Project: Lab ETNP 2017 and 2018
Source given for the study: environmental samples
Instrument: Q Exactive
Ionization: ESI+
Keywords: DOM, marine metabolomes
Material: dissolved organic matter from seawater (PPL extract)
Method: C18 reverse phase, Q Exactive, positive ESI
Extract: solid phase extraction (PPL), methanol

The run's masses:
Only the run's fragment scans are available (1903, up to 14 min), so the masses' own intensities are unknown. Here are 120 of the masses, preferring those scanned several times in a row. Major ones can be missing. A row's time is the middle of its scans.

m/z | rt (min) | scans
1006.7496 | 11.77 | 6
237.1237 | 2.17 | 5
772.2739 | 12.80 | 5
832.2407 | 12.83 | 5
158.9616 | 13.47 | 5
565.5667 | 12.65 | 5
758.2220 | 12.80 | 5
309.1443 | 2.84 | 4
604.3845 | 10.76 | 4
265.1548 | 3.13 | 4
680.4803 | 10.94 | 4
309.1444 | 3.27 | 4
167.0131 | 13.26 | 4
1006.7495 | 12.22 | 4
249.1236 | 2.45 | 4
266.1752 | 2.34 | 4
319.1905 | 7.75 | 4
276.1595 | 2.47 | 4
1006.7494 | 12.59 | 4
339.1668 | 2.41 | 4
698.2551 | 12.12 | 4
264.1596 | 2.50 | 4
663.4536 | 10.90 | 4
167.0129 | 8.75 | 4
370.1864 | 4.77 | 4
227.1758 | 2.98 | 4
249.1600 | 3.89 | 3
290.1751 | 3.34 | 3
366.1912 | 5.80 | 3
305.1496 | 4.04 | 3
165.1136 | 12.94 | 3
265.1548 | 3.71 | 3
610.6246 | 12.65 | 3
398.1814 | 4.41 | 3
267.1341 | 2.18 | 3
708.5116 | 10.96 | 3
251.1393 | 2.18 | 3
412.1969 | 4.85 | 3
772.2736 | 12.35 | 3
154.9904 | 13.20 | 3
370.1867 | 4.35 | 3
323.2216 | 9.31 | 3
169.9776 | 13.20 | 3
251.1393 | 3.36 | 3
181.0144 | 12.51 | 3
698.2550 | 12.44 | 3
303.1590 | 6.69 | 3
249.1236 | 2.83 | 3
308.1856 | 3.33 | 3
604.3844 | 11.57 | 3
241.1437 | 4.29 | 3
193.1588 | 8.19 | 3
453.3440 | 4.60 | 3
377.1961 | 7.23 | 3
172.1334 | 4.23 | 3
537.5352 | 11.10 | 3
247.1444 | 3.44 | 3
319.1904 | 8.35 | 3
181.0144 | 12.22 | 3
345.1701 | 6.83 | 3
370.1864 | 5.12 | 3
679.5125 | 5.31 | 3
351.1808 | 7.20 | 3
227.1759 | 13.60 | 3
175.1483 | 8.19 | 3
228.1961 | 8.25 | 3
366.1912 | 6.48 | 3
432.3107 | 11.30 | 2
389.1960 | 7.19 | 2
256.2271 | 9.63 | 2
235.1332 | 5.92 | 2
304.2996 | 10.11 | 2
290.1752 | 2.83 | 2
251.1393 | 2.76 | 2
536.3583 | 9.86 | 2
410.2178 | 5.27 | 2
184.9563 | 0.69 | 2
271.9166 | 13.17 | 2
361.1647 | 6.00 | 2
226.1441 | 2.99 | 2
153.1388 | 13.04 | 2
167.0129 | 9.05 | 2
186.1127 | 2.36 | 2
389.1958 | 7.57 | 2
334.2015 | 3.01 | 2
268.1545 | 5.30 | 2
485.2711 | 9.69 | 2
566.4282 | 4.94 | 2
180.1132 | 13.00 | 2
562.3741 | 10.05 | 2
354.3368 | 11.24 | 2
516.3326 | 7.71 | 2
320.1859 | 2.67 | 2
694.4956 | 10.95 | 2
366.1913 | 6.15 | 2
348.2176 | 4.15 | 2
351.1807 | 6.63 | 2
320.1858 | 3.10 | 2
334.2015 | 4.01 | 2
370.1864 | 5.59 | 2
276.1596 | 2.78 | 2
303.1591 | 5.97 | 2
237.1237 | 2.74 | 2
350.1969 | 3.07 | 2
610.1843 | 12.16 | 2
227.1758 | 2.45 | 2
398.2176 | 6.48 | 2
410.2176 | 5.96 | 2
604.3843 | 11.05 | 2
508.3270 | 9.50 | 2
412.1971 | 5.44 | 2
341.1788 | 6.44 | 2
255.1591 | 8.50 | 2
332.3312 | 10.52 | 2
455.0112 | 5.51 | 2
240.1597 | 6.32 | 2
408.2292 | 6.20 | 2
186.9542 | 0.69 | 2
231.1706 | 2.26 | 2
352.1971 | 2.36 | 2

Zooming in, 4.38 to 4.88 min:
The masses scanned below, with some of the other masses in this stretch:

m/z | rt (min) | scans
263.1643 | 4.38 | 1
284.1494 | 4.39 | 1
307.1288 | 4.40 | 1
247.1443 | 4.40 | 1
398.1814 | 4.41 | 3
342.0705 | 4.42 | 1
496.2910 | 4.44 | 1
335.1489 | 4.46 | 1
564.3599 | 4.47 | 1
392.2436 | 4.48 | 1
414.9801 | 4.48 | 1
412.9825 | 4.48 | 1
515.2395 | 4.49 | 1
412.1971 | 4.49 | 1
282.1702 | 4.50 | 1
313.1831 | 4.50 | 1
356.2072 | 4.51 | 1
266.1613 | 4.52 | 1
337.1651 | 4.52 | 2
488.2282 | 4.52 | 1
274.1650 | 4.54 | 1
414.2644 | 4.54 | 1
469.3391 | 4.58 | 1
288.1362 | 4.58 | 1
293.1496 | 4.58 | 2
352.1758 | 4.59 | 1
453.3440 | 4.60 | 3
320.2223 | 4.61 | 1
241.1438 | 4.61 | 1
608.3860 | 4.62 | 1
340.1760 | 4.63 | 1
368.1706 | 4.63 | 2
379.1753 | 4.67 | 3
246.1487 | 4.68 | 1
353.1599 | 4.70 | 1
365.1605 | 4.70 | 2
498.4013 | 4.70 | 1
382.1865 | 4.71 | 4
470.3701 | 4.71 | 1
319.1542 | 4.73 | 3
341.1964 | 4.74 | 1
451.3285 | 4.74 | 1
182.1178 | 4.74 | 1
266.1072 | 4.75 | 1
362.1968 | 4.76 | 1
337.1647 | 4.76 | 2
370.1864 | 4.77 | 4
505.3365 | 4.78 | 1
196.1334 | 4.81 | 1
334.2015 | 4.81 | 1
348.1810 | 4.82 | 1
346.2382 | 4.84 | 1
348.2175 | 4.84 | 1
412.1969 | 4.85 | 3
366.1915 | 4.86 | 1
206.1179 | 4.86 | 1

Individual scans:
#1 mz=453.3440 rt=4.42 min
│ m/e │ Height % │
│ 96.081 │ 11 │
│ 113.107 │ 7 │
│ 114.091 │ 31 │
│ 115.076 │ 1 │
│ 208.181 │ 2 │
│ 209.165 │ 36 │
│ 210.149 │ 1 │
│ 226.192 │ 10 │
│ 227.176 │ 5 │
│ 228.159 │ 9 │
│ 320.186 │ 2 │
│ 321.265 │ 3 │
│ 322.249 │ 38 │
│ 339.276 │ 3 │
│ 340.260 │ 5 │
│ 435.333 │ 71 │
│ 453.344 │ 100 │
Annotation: Ion formula C24H45N4O4+; adduct and structure open. Likely class: Lactams.
Assigned peaks:
453.344 C24H45N4O4+ precursor
435.333 C24H43N4O3+ (loss of H2O)
340.260 C18H34N3O3+ (loss of C6H11NO)
339.276 C18H35N4O2+ (loss of C6H10O2)
322.249 C18H32N3O2+ (loss of C6H13NO2)
228.159 C12H22NO3+
227.176 C12H23N2O2+
226.192 C12H24N3O+
209.165 C12H21N2O+
114.091 C6H12NO+
113.107 C6H13N2+
96.081 C6H10N+

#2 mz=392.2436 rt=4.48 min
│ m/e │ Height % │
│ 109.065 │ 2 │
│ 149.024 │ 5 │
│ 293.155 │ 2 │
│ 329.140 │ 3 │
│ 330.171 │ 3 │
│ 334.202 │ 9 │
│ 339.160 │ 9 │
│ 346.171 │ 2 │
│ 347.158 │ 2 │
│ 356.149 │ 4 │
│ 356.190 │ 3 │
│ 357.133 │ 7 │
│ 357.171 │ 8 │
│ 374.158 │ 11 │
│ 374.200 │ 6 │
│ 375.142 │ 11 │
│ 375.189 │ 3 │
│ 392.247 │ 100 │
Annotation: By mass alone: 109.065 C7H9O+.

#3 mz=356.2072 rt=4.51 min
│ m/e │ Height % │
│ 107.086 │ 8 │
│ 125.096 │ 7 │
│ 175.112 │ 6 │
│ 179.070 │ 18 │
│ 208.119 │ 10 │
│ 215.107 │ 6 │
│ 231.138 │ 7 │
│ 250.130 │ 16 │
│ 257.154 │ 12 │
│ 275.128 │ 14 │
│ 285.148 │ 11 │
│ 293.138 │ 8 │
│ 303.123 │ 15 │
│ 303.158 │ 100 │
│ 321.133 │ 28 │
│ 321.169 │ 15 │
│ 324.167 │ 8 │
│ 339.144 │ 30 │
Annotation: C18H30NO6+; most likely C18H26O6 as [M+NH4]+. No structure assigned.
Assigned peaks:
321.169 C18H25O5+ (loss of H2O + NH3)
303.158 C18H23O4+ (loss of 2 H2O + NH3)
293.138 C16H21O5+
285.148 C18H21O3+
275.128 C16H19O4+
257.154 C17H21O2+
231.138 C15H19O2+
179.070 C10H11O3+ (loss of C8H19NO3)
175.112 C12H15O+ (loss of C6H15NO5)
125.096 C8H13O+
107.086 C8H11+

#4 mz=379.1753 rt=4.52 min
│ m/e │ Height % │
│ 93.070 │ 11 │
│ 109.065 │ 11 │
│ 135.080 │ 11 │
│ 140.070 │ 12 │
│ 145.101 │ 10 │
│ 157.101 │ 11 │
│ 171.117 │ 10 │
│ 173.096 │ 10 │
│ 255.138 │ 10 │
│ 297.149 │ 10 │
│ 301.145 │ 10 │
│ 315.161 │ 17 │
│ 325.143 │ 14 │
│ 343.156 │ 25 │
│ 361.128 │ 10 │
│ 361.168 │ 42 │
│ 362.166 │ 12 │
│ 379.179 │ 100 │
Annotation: Mass differences fit 3 H2O to 325.143. By mass alone: 171.117 C13H15+, 157.101 C12H13+, 145.101 C11H13+, 140.070 C7H10NO2+, 135.080 C9H11O+, 109.065 C7H9O+, 93.070 C7H9+.

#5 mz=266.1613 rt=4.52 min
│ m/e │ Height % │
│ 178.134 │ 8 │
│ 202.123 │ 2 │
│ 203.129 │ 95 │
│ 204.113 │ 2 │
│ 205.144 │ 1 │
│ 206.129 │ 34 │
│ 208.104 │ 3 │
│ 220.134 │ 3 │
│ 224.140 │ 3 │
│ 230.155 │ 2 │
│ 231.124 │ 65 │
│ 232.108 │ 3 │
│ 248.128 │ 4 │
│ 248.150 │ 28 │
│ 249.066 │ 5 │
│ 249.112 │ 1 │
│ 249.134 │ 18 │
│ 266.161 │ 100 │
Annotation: C12H20N5O2+; most likely C12H19N5O2 as [M+H]+. No structure assigned.
Assigned peaks:
266.161 C12H20N5O2+ precursor
249.134 C12H17N4O2+ (loss of NH3)
248.150 C12H18N5O+ (loss of H2O)
231.124 C12H15N4O+ (loss of H2O + NH3)
206.129 C11H16N3O+ (loss of CH4N2O)
203.129 C11H15N4+ (loss of CH5NO2)
178.134 C10H16N3+ (loss of C2H4N2O2)

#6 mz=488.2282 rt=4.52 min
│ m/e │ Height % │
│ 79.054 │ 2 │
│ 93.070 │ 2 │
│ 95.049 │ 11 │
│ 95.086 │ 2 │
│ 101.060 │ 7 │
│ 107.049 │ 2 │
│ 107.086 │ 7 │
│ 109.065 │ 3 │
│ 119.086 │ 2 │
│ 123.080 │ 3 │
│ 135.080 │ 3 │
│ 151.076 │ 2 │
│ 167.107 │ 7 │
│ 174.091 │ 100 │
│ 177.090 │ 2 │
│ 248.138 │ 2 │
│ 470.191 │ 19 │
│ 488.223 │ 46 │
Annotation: Tentative formulas, best first: C26H34NO8+, score 0.68. Under C26H34NO8+: peaks explained: 174.091 C11H12NO+, 167.107 C10H15O2+, 107.086 C8H11+, 101.060 C5H9O2+, 95.049 C6H7O+.

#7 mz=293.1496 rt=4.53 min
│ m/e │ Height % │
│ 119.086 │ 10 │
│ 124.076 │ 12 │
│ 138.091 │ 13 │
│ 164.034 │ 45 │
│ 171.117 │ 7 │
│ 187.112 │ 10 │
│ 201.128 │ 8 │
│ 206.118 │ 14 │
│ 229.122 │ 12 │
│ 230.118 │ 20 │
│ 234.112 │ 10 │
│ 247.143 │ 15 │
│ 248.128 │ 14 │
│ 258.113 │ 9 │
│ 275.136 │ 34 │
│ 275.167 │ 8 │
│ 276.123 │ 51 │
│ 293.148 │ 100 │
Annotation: C15H21N2O4+; most likely C15H20N2O4 as [M+H]+. No structure assigned.
Assigned peaks:
293.148 C15H21N2O4+ precursor
276.123 C15H18NO4+ (loss of NH3)
258.113 C15H16NO3+ (loss of H2O + NH3)
248.128 C14H18NO3+ (loss of CH3NO)
247.143 C14H19N2O2+ (loss of CH2O2)
234.112 C13H16NO3+ (loss of C2H5NO)
230.118 C14H16NO2+ (loss of CH5NO2)
206.118 C12H16NO2+ (loss of C3H5NO2)
201.128 C14H17O+ (loss of CH4N2O3)
187.112 C13H15O+ (loss of C2H6N2O3)
171.117 C13H15+ (loss of C2H6N2O4)
164.034 C8H6NO3+ (loss of C7H15NO)
138.091 C8H12NO+ (loss of C7H9NO3)
124.076 C7H10NO+ (loss of C8H11NO3)
119.086 C9H11+ (loss of C6H10N2O4)
Chance of each structure for C15H20N2O4 [M+H]+:
Bripiodionen, CC(C)C1OC(=C2C(=O)C(CC(N)=O)N=C2O)C=CC1C 18%
Epiderstatin, CC1CC(C)C(O)=NC1=CC(=O)CC1CC(=O)N=C(O)C1 5%
CC1CC(C)C(=O)C(C(=N)CC2CC(=O)NC(=O)C2)C1=O 4%
something else 73%

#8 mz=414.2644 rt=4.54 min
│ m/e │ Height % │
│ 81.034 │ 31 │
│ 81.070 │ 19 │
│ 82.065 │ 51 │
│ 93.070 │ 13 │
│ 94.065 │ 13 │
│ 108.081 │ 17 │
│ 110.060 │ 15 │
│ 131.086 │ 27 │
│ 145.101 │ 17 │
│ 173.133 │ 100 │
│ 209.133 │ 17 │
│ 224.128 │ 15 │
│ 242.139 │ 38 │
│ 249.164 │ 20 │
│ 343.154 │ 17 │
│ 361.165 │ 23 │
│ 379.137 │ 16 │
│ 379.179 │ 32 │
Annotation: Tentative formulas, best first: C25H36NO4+, score 0.89. The first would be C25H35NO4 as [M+H]+. Under C25H36NO4+: assigned ions: 249.164 C19H21+, 242.139 C12H20NO4+, 224.128 C12H18NO3+, 209.133 C16H17+, 173.133 C13H17+, 145.101 C11H13+, 131.086 C10H11+, 110.060 C6H8NO+, 108.081 C7H10N+, 94.065 C6H8N+, 93.070 C7H9+, 82.065 C5H8N+, 81.070 C6H9+, 81.034 C5H5O+.

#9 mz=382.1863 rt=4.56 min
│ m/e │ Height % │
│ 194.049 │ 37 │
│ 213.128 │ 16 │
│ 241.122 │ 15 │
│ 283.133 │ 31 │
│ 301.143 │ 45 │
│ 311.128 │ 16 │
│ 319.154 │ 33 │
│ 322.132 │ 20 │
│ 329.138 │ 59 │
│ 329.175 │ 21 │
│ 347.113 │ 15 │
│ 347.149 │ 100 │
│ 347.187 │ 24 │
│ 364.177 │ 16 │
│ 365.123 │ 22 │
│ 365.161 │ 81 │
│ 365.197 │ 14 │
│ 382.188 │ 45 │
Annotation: C19H28NO7+; most likely C19H24O7 as [M+NH4]+. No structure assigned.
Assigned peaks:
382.188 C19H28NO7+ precursor
365.161 C19H25O7+ (loss of NH3)
364.177 C19H26NO6+ (loss of H2O)
347.149 C19H23O6+ (loss of H2O + NH3)
329.138 C19H21O5+ (loss of 2 H2O + NH3)
319.154 C18H23O5+ (loss of CH5NO2)
311.128 C19H19O4+
301.143 C18H21O4+
283.133 C18H19O3+
241.122 C16H17O2+
213.128 C15H17O+ (loss of C4H11NO6)

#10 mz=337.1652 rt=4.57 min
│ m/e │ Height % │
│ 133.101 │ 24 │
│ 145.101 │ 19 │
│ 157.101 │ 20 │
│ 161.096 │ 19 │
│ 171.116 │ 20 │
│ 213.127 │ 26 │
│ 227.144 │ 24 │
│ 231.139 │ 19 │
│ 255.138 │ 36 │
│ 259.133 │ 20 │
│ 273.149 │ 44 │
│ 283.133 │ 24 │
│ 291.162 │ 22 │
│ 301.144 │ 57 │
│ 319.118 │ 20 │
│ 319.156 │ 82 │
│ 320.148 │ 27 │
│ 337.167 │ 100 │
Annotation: Mass differences fit 2 H2O to 301.144, 3 H2O to 283.133, CH2O2 + H2O to 273.149, C6H12O6 to 157.101. By mass alone: 157.101 C12H13+, 145.101 C11H13+, 133.101 C10H13+.

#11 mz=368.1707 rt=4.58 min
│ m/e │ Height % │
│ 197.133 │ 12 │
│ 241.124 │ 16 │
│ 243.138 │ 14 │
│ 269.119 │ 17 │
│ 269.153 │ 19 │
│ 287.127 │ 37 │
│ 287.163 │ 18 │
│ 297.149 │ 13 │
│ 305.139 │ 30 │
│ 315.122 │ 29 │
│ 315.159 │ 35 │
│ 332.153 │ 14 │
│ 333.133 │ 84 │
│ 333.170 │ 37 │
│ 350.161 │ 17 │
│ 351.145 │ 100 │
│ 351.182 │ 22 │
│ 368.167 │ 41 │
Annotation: Ion formula C18H26NO7+; adduct and structure open.
Assigned peaks:
368.167 C18H26NO7+ precursor
351.145 C18H23O7+ (loss of NH3)
350.161 C18H24NO6+ (loss of H2O)
333.133 C18H21O6+ (loss of H2O + NH3)
315.122 C18H19O5+ (loss of 2 H2O + NH3)
305.139 C17H21O5+ (loss of CH5NO2)
287.127 C17H19O4+
243.138 C16H19O2+ (loss of C2H7NO5)
197.133 C15H17+ (loss of C3H9NO7)

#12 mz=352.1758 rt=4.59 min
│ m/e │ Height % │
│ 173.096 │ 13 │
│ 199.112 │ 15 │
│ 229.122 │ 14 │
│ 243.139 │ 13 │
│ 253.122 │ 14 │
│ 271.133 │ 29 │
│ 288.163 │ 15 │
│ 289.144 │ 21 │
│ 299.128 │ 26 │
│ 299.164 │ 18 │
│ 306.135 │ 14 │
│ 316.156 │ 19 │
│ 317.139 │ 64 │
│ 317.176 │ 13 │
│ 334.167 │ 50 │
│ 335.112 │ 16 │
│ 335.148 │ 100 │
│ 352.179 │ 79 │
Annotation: Mass differences fit NH3 to 335.148, H2O + NH3 to 317.139, C2H6O to 306.135.

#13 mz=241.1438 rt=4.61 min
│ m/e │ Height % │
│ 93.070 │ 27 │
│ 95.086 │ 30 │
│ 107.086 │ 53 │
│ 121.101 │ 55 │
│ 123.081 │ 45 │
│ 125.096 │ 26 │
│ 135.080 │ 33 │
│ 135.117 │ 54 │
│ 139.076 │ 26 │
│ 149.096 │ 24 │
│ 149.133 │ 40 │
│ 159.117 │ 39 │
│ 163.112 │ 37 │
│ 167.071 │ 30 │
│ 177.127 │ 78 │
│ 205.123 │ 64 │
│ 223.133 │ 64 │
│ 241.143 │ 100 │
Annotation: Level 3: related to the [M+H]+ ion of 3-Butylidene-6,7-dihydroxy-4,5,6,7-tetrahydro-2-benzofuran-1(3H)-one, CCC=Cc1oc(O)c2c1CCC(O)C2O, with +CH4 (+16.0313 Da). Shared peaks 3, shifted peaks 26. Likely C13H20O4, observed as [M+H]+. The link is tentative.
Assigned peaks:
241.143 C13H21O4+ precursor
223.133 C13H19O3+ (loss of H2O)
205.123 C13H17O2+ (loss of 2 H2O)
177.127 C12H17O+ (loss of CH2O2 + H2O)
163.112 C11H15O+ (loss of C2H6O3)
159.117 C12H15+
149.133 C11H17+ (loss of C2H4O4)
149.096 C10H13O+ (loss of C3H8O3)
139.076 C8H11O2+ (loss of C5H10O2)
135.117 C10H15+ (loss of C3H6O4)
135.080 C9H11O+ (loss of C4H10O3)
125.096 C8H13O+ (loss of C5H8O3)
123.081 C8H11O+ (loss of C5H10O3)
121.101 C9H13+ (loss of C4H8O4)
107.086 C8H11+ (loss of C5H10O4)
95.086 C7H11+ (loss of C6H10O4)
93.070 C7H9+ (loss of C6H12O4)

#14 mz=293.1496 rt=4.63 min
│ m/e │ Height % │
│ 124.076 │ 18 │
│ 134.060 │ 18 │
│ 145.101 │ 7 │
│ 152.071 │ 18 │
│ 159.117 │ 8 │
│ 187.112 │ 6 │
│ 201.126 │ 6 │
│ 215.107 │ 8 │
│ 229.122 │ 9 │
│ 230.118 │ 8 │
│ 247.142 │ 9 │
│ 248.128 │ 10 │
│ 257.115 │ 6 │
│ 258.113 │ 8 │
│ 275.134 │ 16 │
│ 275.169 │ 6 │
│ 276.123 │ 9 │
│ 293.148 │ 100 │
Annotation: C15H21N2O4+; most likely C15H20N2O4 as [M+H]+. No structure assigned.
Assigned peaks:
293.148 C15H21N2O4+ precursor
276.123 C15H18NO4+ (loss of NH3)
258.113 C15H16NO3+ (loss of H2O + NH3)
248.128 C14H18NO3+ (loss of CH3NO)
230.118 C14H16NO2+ (loss of CH5NO2)
215.107 C14H15O2+ (loss of CH6N2O2)
187.112 C13H15O+ (loss of C2H6N2O3)
159.117 C12H15+ (loss of C3H6N2O4)
152.071 C8H10NO2+ (loss of C7H11NO2)
145.101 C11H13+ (loss of C4H8N2O4)
134.060 C8H8NO+ (loss of C7H13NO3)
124.076 C7H10NO+ (loss of C8H11NO3)
Chance of each structure for C15H20N2O4 [M+H]+:
Bripiodionen, CC(C)C1OC(=C2C(=O)C(CC(N)=O)N=C2O)C=CC1C 16%
something else 84%

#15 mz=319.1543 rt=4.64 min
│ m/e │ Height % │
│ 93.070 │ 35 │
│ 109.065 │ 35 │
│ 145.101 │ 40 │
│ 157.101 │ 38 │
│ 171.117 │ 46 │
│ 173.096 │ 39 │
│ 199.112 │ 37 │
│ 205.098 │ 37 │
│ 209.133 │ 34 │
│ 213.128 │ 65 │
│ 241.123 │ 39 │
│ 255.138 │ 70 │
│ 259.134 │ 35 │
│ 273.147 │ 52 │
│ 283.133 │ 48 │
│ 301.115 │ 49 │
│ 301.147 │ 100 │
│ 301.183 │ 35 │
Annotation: Mass differences fit 2 H2O to 283.133, CH2O2 + H2O to 255.138, C6H10O4 to 173.096, C6H10O5 to 157.101. By mass alone: 171.117 C13H15+, 157.101 C12H13+, 145.101 C11H13+, 109.065 C7H9O+, 93.070 C7H9+.

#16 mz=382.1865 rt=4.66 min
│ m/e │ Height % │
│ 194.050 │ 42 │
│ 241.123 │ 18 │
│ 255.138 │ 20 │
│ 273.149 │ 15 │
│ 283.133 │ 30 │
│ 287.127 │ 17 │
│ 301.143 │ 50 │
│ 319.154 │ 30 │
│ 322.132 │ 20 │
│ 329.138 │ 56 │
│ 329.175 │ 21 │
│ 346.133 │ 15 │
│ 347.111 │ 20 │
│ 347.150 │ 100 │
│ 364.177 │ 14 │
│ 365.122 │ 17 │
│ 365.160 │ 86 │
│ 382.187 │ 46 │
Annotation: C19H28NO7+; most likely C19H24O7 as [M+NH4]+. No structure assigned.
Assigned peaks:
382.187 C19H28NO7+ precursor
365.160 C19H25O7+ (loss of NH3)
347.150 C19H23O6+ (loss of H2O + NH3)
329.138 C19H21O5+ (loss of 2 H2O + NH3)
319.154 C18H23O5+ (loss of CH5NO2)
301.143 C18H21O4+
287.127 C17H19O4+
283.133 C18H19O3+
273.149 C17H21O3+ (loss of C2H7NO4)
255.138 C17H19O2+
241.123 C16H17O2+

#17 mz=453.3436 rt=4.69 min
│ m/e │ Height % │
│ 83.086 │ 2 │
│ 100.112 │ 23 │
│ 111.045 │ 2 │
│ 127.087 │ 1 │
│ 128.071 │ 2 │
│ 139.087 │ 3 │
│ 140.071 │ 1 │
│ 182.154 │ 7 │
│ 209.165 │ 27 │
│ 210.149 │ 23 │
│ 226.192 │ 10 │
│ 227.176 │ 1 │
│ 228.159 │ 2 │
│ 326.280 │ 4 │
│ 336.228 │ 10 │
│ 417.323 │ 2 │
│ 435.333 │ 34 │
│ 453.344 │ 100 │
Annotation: Ion formula C24H45N4O4+; adduct and structure open. Likely class: Lactams.
Assigned peaks:
453.344 C24H45N4O4+ precursor
435.333 C24H43N4O3+ (loss of H2O)
417.323 C24H41N4O2+ (loss of 2 H2O)
336.228 C18H30N3O3+ (loss of C6H15NO)
326.280 C18H36N3O2+ (loss of C6H9NO2)
228.159 C12H22NO3+
226.192 C12H24N3O+
210.149 C12H20NO2+
209.165 C12H21N2O+
182.154 C11H20NO+
139.087 C7H11N2O+
128.071 C6H10NO2+
127.087 C6H11N2O+
111.045 C6H7O2+
100.112 C6H14N+
83.086 C6H11+

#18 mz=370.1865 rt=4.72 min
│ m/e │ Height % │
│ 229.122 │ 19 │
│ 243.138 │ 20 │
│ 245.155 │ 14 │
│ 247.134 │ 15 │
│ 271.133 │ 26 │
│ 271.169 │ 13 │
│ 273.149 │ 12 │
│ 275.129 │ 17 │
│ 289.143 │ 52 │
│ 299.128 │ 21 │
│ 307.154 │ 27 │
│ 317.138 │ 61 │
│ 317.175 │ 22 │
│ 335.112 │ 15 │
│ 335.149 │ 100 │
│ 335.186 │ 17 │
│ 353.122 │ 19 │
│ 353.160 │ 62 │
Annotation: C18H28NO7+; most likely C18H24O7 as [M+NH4]+. No structure assigned.
Assigned peaks:
353.160 C18H25O7+ (loss of NH3)
335.149 C18H23O6+ (loss of H2O + NH3)
317.138 C18H21O5+ (loss of 2 H2O + NH3)
307.154 C17H23O5+ (loss of CH5NO2)
299.128 C18H19O4+
289.143 C17H21O4+
275.129 C16H19O4+
273.149 C17H21O3+
271.133 C17H19O3+
247.134 C15H19O3+ (loss of C3H9NO4)
245.155 C16H21O2+ (loss of C2H7NO5)
243.138 C16H19O2+
229.122 C15H17O2+

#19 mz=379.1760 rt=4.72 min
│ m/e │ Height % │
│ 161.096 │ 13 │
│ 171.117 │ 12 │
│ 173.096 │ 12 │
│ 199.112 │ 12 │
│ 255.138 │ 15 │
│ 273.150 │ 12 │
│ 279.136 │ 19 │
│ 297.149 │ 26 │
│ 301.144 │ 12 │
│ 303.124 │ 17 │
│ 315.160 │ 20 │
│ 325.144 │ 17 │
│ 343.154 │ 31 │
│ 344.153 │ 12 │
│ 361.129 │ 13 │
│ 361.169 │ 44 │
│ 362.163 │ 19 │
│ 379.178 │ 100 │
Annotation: Mass differences fit 2 H2O to 343.154, 3 H2O to 325.144, CH2O2 + H2O to 315.160, C6H12O6 to 199.112. By mass alone: 171.117 C13H15+.

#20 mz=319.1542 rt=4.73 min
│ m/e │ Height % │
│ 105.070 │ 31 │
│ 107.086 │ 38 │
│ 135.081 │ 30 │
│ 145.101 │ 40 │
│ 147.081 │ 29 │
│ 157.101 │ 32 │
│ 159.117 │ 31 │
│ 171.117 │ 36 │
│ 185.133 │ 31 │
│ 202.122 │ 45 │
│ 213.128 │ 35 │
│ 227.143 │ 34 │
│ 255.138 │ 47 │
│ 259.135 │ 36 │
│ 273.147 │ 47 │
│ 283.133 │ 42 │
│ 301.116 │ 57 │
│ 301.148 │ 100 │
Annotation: Mass differences fit 2 H2O to 283.133, CH2O2 + H2O to 255.138, C6H10O5 to 157.101. By mass alone: 171.117 C13H15+, 159.117 C12H15+, 157.101 C12H13+, 145.101 C11H13+, 135.081 C9H11O+, 107.086 C8H11+, 105.070 C8H9+.

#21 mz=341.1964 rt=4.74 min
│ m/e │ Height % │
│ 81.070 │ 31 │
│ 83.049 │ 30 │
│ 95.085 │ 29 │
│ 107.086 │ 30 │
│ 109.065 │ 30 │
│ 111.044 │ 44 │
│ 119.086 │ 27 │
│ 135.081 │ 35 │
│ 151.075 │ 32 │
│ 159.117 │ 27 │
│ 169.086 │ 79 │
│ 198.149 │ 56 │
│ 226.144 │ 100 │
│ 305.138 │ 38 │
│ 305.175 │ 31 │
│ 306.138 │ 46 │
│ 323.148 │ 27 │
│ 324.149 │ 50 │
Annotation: Mass differences fit 2 H2O to 305.175. By mass alone: 159.117 C12H15+, 135.081 C9H11O+, 119.086 C9H11+, 111.044 C6H7O2+, 109.065 C7H9O+, 107.086 C8H11+, 95.085 C7H11+, 83.049 C5H7O+, 81.070 C6H9+.

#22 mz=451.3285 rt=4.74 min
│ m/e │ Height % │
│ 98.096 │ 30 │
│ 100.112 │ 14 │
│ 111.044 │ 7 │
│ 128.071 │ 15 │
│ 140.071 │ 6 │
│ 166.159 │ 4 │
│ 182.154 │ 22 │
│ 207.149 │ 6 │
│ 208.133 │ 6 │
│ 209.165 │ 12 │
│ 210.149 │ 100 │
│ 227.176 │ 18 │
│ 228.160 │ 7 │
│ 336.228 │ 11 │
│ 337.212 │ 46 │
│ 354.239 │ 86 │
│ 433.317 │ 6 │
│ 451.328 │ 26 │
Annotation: C24H43N4O4+; most likely C24H42N4O4 as [M+H]+. No structure assigned. Likely class: Lactams.
Assigned peaks:
451.328 C24H43N4O4+ precursor
433.317 C24H41N4O3+ (loss of H2O)
354.239 C18H32N3O4+ (loss of C6H11N)
337.212 C18H29N2O4+ (loss of C6H14N2)
336.228 C18H30N3O3+ (loss of C6H13NO)
228.160 C12H22NO3+
227.176 C12H23N2O2+
210.149 C12H20NO2+
209.165 C12H21N2O+
208.133 C12H18NO2+
207.149 C12H19N2O+
182.154 C11H20NO+
166.159 C11H20N+
140.071 C7H10NO2+
128.071 C6H10NO2+
111.044 C6H7O2+
100.112 C6H14N+
98.096 C6H12N+
Chance of each structure for C24H42N4O4 [M+H]+:
O=C1CCCCC(=O)NCCCCCCNC(=O)CCCCC(=O)NCCCCC=CN1 (in silico) 15%
something else 85%

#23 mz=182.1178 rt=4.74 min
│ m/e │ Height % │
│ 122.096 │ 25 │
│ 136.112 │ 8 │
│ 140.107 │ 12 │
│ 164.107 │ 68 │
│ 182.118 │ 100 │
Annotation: C10H16NO2+; most likely C10H15NO2 as [M+H]+. No structure assigned.
Assigned peaks:
182.118 C10H16NO2+ precursor
164.107 C10H14NO+ (loss of H2O)
140.107 C8H14NO+ (loss of C2H2O)
136.112 C9H14N+ (loss of CH2O2)
122.096 C8H12N+ (loss of C2H4O2)

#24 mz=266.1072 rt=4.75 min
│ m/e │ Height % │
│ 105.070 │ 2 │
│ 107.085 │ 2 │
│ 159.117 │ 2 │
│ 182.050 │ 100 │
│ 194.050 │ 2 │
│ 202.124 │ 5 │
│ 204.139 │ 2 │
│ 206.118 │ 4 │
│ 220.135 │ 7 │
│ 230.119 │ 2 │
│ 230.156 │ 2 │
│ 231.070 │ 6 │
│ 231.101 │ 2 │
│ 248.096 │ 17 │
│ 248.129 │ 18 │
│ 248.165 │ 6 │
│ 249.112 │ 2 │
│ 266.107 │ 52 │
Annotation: Likely CSc1nc(NCC=C(C)CO)c2[nH]cnc2n1 (C11H15N5OS, [M+H]+). Likely class: Imidazopyrimidines.
Assigned peaks:
266.107 C11H16N5OS+ precursor
248.096 C11H14N5S+ (loss of H2O)
231.070 C11H11N4S+ (loss of H2O + NH3)
182.050 C6H8N5S+ (*Nc1nc(SC)nc2nc[nH]c12)
Chance of each structure for C11H15N5OS [M+H]+:
CSc1nc(NCC=C(C)CO)c2[nH]cnc2n1 76%
something else 24%

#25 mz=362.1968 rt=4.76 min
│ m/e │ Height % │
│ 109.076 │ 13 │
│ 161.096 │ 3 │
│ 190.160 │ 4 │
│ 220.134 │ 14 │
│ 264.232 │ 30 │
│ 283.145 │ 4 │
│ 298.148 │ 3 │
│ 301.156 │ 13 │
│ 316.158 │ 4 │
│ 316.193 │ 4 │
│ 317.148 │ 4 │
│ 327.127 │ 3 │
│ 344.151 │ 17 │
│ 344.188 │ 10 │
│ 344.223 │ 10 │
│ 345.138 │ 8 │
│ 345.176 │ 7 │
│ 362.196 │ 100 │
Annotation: Ion formula probably C20H28NO5+. A better scan would help confirm this.

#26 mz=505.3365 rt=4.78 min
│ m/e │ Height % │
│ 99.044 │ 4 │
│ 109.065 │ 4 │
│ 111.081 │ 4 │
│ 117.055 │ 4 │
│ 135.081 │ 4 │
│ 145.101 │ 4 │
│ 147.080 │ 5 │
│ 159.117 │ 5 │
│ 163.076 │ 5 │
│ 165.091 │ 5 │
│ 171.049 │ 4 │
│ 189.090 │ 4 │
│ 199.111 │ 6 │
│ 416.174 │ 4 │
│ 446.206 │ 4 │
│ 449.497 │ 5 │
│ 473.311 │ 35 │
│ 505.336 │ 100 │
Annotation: C25H46N4NaO5+; most likely C25H46N4O5 as [M+Na]+. No structure assigned. Another ion of the same compound would help confirm this.
Assigned peaks:
505.336 C25H46N4NaO5+ precursor
473.311 C24H42N4NaO4+ (loss of CH4O)
199.111 C14H15O+
189.090 C10H11N3O+•
165.091 C10H13O2+
163.076 C10H11O2+
159.117 C12H15+
147.080 C10H11O+
145.101 C11H13+
135.081 C9H11O+
117.055 C5H9O3+
111.081 C7H11O+
109.065 C7H9O+
99.044 C5H7O2+

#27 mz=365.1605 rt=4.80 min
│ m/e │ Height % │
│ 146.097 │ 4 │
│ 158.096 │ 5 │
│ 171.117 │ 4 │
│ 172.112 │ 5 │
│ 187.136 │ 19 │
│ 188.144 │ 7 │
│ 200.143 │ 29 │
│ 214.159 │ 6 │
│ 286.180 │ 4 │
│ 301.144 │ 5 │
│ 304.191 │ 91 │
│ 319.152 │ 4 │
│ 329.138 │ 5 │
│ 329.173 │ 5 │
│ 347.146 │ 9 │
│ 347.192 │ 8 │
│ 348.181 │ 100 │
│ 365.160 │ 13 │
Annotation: Ion formula probably C19H25O7+. A better scan would help confirm this. Some main peaks are unassigned, so the spectrum may be mixed.

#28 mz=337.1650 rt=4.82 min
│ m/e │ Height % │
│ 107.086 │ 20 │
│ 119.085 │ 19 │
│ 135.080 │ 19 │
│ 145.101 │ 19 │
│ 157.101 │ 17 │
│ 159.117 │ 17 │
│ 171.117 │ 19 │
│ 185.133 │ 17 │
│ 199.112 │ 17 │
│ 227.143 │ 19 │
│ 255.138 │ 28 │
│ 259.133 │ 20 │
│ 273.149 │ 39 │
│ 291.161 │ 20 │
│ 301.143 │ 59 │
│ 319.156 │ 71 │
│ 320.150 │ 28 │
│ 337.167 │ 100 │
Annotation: Mass differences fit 2 H2O to 301.143, CH2O2 + H2O to 273.149, C6H12O6 to 157.101. By mass alone: 171.117 C13H15+, 159.117 C12H15+, 157.101 C12H13+, 145.101 C11H13+, 135.080 C9H11O+, 119.085 C9H11+, 107.086 C8H11+.

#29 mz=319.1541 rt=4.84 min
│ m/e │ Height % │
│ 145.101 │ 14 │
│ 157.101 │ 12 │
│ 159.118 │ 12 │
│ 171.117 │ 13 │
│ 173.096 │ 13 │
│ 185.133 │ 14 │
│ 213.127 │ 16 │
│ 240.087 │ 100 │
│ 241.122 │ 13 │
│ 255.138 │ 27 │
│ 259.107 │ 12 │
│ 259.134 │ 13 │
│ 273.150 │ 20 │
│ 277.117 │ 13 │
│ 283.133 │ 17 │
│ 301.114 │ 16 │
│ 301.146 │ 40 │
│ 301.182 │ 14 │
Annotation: Mass differences fit 2 H2O to 283.133, CH2O2 + H2O to 255.138, C6H10O4 to 173.096, C6H10O5 to 157.101. By mass alone: 171.117 C13H15+, 159.118 C12H15+, 157.101 C12H13+, 145.101 C11H13+.

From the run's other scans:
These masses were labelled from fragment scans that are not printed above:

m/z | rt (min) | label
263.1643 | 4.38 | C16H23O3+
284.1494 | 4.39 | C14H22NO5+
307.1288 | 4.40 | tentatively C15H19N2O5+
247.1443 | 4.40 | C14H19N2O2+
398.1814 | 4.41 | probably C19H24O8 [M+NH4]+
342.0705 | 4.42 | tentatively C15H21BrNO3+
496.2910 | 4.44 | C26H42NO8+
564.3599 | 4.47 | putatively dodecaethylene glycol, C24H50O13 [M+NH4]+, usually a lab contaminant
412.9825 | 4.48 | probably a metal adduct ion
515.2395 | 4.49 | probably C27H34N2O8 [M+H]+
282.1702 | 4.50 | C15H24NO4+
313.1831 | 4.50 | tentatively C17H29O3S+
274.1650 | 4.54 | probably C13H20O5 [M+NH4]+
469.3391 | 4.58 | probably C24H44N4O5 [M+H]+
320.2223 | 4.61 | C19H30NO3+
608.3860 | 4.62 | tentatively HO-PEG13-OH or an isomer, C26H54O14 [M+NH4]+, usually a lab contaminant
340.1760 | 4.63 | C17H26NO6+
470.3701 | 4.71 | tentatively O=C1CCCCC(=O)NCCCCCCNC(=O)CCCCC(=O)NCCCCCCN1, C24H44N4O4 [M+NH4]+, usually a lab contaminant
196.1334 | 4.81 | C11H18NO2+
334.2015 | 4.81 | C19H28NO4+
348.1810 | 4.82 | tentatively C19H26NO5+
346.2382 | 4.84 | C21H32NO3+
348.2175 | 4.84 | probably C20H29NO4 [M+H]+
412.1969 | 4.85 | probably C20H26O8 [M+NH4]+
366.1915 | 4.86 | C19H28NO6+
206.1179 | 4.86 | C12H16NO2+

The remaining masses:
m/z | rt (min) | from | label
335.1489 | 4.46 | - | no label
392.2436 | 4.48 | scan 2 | no label
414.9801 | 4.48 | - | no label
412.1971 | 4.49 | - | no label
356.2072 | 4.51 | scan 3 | probably C18H26O6 [M+NH4]+
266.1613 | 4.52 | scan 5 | probably C12H19N5O2 [M+H]+
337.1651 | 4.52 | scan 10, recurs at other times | no label (perhaps background, or a peak's tail)
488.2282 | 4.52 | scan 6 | no label
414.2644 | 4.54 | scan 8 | no label
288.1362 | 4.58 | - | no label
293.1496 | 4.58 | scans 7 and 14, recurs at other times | probably C15H20N2O4 [M+H]+ (perhaps background, or a peak's tail)
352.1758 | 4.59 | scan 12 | no label
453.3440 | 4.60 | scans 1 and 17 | C24H45N4O4+
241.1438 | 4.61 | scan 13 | probably C13H20O4 [M+H]+
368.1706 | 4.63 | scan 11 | C18H26NO7+
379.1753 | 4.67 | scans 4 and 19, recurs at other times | no label (perhaps background, or a peak's tail)
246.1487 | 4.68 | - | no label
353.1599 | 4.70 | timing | probably [M+H]+ of the molecule that gives 370.1864 (C18H24O7)
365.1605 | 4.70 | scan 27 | tentatively C19H25O7+ (the spectrum may be mixed)
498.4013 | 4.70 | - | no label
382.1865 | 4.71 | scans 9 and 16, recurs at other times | probably C19H24O7 [M+NH4]+ (perhaps background, or a peak's tail)
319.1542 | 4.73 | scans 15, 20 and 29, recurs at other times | no label (perhaps background, or a peak's tail)
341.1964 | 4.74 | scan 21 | no label
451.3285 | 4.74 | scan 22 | probably C24H42N4O4 [M+H]+
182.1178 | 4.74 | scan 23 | probably C10H15NO2 [M+H]+
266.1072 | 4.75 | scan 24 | likely CSc1nc(NCC=C(C)CO)c2[nH]cnc2n1, C11H15N5OS [M+H]+
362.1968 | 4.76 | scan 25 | tentatively C20H28NO5+
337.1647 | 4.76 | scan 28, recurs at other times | no label (perhaps background, or a peak's tail)
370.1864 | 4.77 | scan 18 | probably C18H24O7 [M+NH4]+
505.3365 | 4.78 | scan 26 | probably C25H46N4O5 [M+Na]+

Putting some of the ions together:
- At 4.77 min, 2 masses probably come from one molecule, C18H24O7: 370.1864 [M+NH4]+ and 353.1599 [M+H]+.